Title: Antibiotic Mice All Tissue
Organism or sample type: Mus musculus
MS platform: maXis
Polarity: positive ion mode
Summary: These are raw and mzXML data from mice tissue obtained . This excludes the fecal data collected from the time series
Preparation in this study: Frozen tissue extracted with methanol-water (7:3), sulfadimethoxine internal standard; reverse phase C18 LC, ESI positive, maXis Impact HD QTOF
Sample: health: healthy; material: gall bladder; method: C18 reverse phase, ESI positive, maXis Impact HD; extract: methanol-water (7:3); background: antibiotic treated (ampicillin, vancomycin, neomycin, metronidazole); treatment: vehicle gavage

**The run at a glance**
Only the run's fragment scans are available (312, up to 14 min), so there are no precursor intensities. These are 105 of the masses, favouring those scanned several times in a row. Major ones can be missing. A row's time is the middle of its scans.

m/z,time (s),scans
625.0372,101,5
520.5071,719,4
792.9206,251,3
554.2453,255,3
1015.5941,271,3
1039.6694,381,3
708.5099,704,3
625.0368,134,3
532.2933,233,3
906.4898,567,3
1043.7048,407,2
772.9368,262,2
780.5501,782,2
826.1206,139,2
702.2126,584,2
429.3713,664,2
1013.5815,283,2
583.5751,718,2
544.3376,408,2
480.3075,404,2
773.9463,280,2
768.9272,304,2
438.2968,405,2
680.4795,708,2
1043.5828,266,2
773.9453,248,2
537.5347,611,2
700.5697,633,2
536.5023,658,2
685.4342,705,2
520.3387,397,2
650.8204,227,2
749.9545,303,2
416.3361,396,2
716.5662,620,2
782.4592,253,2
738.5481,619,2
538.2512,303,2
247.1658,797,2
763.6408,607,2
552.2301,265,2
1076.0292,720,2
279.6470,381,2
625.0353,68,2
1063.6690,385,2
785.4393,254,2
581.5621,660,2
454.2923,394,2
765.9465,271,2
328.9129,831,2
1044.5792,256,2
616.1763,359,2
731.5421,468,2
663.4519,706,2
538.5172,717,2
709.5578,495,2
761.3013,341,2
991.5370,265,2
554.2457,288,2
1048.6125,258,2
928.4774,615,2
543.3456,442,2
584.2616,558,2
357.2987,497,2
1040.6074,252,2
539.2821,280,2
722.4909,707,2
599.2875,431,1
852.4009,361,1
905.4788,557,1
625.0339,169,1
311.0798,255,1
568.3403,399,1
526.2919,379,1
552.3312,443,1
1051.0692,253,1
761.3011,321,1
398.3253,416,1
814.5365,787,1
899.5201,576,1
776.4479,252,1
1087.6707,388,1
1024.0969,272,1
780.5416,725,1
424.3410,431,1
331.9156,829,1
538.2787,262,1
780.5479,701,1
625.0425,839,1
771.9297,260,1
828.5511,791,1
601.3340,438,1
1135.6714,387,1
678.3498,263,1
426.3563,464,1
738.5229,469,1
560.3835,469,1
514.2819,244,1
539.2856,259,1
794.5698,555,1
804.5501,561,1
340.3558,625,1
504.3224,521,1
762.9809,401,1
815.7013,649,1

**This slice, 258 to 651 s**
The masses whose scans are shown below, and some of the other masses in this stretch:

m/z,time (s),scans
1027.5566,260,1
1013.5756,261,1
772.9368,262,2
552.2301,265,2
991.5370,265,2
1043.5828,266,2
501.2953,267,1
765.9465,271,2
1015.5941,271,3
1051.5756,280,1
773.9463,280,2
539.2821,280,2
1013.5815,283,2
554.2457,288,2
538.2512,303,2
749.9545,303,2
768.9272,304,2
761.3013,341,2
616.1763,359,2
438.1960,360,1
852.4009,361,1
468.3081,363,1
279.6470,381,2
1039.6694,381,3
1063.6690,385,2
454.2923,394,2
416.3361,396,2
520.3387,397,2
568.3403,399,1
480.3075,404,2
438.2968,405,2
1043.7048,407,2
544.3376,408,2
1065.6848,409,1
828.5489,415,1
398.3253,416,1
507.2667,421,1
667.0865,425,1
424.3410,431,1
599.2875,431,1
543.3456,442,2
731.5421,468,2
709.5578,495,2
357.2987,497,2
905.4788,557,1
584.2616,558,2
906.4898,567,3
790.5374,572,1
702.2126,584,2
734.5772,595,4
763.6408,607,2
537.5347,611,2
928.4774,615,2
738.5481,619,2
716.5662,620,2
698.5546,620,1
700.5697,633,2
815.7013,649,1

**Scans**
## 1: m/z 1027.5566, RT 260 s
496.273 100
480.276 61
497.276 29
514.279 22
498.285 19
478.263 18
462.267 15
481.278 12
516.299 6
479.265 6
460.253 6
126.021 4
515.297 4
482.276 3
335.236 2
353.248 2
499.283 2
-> Best ion formula, uncertain: C52H87N2O14S2+. This ion alone may not settle the call. (p = 0.72).
Assigned peaks: 126.021: C2H8NO3S+

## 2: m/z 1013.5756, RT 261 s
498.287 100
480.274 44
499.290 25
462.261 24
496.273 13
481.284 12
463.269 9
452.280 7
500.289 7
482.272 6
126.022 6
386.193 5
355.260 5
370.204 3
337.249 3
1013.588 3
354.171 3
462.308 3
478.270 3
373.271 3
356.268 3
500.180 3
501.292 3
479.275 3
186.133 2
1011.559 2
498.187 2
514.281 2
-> Best ion formula, uncertain: C52H89N2O13S2+. This ion alone may not settle the call. (p = 0.66).
Assigned peaks: 126.022: C2H8NO3S+ | 355.260: C24H35O2+ | 462.261: C29H36NO4+

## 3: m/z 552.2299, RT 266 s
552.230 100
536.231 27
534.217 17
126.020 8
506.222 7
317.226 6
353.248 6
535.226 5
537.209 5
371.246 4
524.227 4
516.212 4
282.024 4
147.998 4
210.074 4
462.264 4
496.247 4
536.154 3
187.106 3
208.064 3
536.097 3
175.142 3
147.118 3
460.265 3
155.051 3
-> Losses from the precursor: H2O to 534.217, CH2O2 to 506.222. No confident formula. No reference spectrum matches.

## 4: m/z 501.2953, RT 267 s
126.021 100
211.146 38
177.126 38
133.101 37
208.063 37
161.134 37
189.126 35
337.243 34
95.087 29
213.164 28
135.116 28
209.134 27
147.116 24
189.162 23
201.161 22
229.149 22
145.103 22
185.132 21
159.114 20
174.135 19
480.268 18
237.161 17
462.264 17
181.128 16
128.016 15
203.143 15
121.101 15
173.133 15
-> Low-mass fragments fit 147.116 C11H15+, 135.116 C10H15+, 133.101 C10H13+, 121.101 C9H13+. No confident formula. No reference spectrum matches.

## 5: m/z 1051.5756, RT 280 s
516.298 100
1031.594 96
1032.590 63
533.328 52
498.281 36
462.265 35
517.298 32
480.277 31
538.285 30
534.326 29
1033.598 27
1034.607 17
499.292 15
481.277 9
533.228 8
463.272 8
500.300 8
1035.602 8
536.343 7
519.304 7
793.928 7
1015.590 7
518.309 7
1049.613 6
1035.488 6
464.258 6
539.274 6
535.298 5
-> Best ion formula, uncertain: C54H89N2O14P2+. This spectrum alone may not be enough to confirm it. Much of the strong signal is not assigned to this ion.

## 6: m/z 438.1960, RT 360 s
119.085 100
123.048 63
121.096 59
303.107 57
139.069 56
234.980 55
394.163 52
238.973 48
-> Best ion formula, uncertain: C24H30NaO6+. The selected precursor is its M+1 isotope peak.

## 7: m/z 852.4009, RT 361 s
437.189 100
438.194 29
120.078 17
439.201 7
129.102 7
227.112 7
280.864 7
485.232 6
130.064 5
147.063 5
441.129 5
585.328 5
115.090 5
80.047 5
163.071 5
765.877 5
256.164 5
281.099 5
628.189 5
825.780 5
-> Best ion formula, uncertain: C48H60NaO12+. The selected precursor is its M+1 isotope peak. (p = 0.66)

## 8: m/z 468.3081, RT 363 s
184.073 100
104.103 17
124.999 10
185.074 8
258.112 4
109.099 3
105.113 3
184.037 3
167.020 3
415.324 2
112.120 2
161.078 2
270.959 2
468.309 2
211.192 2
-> Best ion formula, uncertain: C22H47NO7P+. This scan alone may not settle the call. (p = 0.90).
Assigned peaks: 124.999: C2H6O4P+ | 184.073: C5H15NO4P+ | 468.309: C22H47NO7P+ precursor

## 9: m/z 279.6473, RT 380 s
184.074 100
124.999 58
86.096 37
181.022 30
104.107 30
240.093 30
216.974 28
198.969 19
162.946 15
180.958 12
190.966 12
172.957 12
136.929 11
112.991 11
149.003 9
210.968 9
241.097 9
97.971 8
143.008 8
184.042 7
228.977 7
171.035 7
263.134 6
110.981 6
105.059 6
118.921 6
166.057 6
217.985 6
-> No confident formula. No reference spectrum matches.

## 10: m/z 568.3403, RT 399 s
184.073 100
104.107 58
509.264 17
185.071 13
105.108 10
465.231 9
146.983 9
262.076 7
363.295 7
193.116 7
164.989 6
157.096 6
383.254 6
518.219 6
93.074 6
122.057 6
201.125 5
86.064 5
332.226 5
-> Probably LPC 22:6, C30H50NO7P, as [M+H]+. This scan alone may not settle the call. (p = 0.76).
Assigned peaks: 104.107: C5H14NO+ | 146.983: C4H4O4P+ | 184.073: C5H15NO4P+ | 383.254: C18H40O6P+ | 509.264: C27H42O7P+ loss of C3H9N

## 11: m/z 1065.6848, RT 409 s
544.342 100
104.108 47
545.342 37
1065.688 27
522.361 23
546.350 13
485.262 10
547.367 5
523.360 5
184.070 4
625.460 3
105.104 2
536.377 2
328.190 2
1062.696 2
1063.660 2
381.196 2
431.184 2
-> The ion is C52H104N2NaO14P2+. Much of the strong signal is not assigned to this ion.

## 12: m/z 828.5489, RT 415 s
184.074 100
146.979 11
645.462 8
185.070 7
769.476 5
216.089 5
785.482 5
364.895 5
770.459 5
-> Best ion formula, uncertain: C46H80NNaO8P+. (p = 0.85). Class: Glycerophospholipids.
Assigned peaks: 769.476: C43H71NaO8P+ loss of C3H9N

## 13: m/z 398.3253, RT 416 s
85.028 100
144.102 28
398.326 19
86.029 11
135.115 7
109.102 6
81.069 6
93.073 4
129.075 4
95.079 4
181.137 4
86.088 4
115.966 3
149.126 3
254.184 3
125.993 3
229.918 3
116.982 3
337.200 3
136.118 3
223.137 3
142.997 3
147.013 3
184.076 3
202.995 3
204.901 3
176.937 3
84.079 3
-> The ion is C23H44NO4+. This scan alone may not settle the call. (p = 0.97).
Assigned peaks: 81.069: C6H9+ | 85.028: C4H5O2+ | 144.102: C7H14NO2+ | 398.326: C23H44NO4+ precursor

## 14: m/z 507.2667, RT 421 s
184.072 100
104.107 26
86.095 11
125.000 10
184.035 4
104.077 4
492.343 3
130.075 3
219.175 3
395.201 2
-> Low-mass fragments fit 104.107 C5H14NO+, 86.095 C5H12N+. Commonly read as 104.107 (choline), though other structures fit. Tentative formulas, best first: C24H40N2NaO8+, score 0.17. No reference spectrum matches.

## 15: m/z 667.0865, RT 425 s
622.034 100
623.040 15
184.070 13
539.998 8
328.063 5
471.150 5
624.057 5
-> No confident formula. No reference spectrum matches.

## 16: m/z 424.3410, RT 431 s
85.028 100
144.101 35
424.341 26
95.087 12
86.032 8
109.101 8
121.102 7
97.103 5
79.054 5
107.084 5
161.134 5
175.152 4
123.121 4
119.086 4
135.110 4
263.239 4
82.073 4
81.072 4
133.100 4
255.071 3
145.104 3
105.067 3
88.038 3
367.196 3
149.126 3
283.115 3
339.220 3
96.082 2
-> The ion is C25H46NO4+. This scan alone may not settle the call. (p = 0.97).
Assigned peaks: 79.054: C6H7+ | 85.028: C4H5O2+ | 109.101: C8H13+ | 119.086: C9H11+ | 144.101: C7H14NO2+ | 424.341: C25H46NO4+ precursor

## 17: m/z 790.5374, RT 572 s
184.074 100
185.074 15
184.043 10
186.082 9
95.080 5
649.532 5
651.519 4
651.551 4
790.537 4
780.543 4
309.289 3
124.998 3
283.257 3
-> The ion is C45H77NO8P+. (p = 1.00). Class: Glycerophospholipids.
Assigned peaks: 184.074: C5H15NO4P+ | 790.537: C45H77NO8P+ precursor

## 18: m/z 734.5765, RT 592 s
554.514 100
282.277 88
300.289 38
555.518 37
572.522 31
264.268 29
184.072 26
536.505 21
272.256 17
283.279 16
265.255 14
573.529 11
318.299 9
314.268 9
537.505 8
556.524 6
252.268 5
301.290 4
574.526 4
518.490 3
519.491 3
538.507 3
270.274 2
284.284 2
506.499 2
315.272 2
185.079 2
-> C40H80NO10+; most likely C40H79NO10 as [M+H]+. No structure assigned. (p = 0.96). Class: Sphingolipids.
Assigned peaks: 252.268: C17H34N+ | 264.268: C18H34N+ | 272.256: C16H34NO2+ | 282.277: C18H36NO+ | 300.289: C18H38NO2+ | 314.268: C18H36NO3+ | 318.299: C18H40NO3+ | 554.514: C34H68NO4+ | 572.522: C34H70NO5+

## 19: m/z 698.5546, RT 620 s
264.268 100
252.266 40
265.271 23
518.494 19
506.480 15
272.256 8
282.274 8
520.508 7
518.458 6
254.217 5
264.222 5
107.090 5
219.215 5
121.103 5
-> HexCer 18:1;O2/16:1, C40H75NO8, [M+H]+; hexosylceramide by its class-specific fragments.
Assigned peaks: 264.268: C18H34N+ | 272.256: C16H34NO2+ | 506.480: C37H62+• | 520.508: C34H66NO2+

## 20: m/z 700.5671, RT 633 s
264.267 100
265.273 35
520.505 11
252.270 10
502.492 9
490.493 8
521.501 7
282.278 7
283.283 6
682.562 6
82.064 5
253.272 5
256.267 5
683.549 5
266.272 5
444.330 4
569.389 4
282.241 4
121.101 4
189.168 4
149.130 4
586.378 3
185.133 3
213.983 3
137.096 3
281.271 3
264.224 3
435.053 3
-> Lipid: HexCer 18:1;O2/16:0 (C40H77NO8, [M+H]+).
Assigned peaks: 82.064: C5H8N+ | 264.267: C18H34N+ | 282.241: C17H32NO2+ | 282.278: C18H36NO+ | 444.330: C24H46NO6+ | 520.505: C34H66NO2+ | 682.562: C40H76NO7+ loss of H2O

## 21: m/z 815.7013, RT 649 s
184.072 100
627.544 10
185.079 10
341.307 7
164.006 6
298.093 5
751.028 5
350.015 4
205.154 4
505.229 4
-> Fragments are those of a sphingomyelin. Mass fits SM 42:1;O2, C47H95N2O6P, as [M+H]+.
Assigned peaks: 184.072: C5H15NO4P+ | 205.154: C9H21N2O3+ | 627.544: C38H76O4P+

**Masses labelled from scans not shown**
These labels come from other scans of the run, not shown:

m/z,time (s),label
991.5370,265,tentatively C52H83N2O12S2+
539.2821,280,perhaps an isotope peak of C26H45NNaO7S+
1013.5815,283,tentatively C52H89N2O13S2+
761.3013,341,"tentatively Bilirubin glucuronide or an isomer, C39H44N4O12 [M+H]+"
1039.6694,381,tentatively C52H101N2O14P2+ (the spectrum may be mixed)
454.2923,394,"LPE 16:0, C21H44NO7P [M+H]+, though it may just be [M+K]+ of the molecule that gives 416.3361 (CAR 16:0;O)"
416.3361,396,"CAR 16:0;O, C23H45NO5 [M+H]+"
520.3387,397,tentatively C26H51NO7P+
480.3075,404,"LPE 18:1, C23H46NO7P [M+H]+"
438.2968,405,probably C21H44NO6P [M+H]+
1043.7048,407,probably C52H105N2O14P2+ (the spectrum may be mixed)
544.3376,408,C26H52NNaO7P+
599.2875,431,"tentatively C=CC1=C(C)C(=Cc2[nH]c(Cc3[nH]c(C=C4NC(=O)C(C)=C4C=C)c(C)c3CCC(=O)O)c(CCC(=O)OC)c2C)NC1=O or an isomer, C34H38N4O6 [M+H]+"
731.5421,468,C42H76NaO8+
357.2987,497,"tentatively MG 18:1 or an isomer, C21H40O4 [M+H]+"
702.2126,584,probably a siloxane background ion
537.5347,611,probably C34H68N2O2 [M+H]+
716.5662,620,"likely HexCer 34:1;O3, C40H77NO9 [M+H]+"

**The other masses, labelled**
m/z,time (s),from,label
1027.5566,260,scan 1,tentatively C52H87N2O14S2+
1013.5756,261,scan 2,tentatively C52H89N2O13S2+
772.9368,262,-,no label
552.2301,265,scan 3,no label
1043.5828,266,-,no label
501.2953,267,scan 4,no label
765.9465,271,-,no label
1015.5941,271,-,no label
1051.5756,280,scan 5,tentatively C54H89N2O14P2+ (the spectrum may be mixed)
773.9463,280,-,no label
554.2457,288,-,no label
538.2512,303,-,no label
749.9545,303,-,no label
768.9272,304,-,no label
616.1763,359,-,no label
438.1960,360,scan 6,perhaps an isotope peak of C24H30NaO6+
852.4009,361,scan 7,perhaps an isotope peak of C48H60NaO12+
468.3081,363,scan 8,tentatively C22H47NO7P+
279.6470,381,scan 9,no label
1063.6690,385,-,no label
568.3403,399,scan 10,"likely LPC 22:6, C30H50NO7P [M+H]+"
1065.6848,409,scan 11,probably C52H104N2NaO14P2+ (the spectrum may be mixed)
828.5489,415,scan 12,tentatively C46H80NNaO8P+
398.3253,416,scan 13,probably C23H44NO4+
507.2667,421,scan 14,no label
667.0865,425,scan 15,no label
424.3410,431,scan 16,probably C25H46NO4+
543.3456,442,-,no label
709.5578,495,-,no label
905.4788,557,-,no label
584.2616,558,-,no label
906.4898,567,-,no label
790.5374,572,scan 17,C45H77NO8P+
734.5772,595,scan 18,probably C40H79NO10 [M+H]+
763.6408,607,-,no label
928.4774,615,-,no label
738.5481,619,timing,probably [M+Na]+ of the molecule that gives 716.5662 (likely HexCer 34:1;O3)
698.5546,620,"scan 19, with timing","HexCer 18:1;O2/16:1, C40H75NO8 [M+H]+, though it may just be [M+H-H2O]+ of the molecule that gives 716.5662 (likely HexCer 34:1;O3)"
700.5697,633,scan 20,"HexCer 18:1;O2/16:0, C40H77NO8 [M+H]+"
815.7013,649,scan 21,"SM 42:1;O2, C47H95N2O6P [M+H]+"

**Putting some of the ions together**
- At 620 s, 2 masses probably come from one molecule, likely HexCer 34:1;O3 (C40H77NO9): 716.5662 [M+H]+ and 738.5481 [M+Na]+.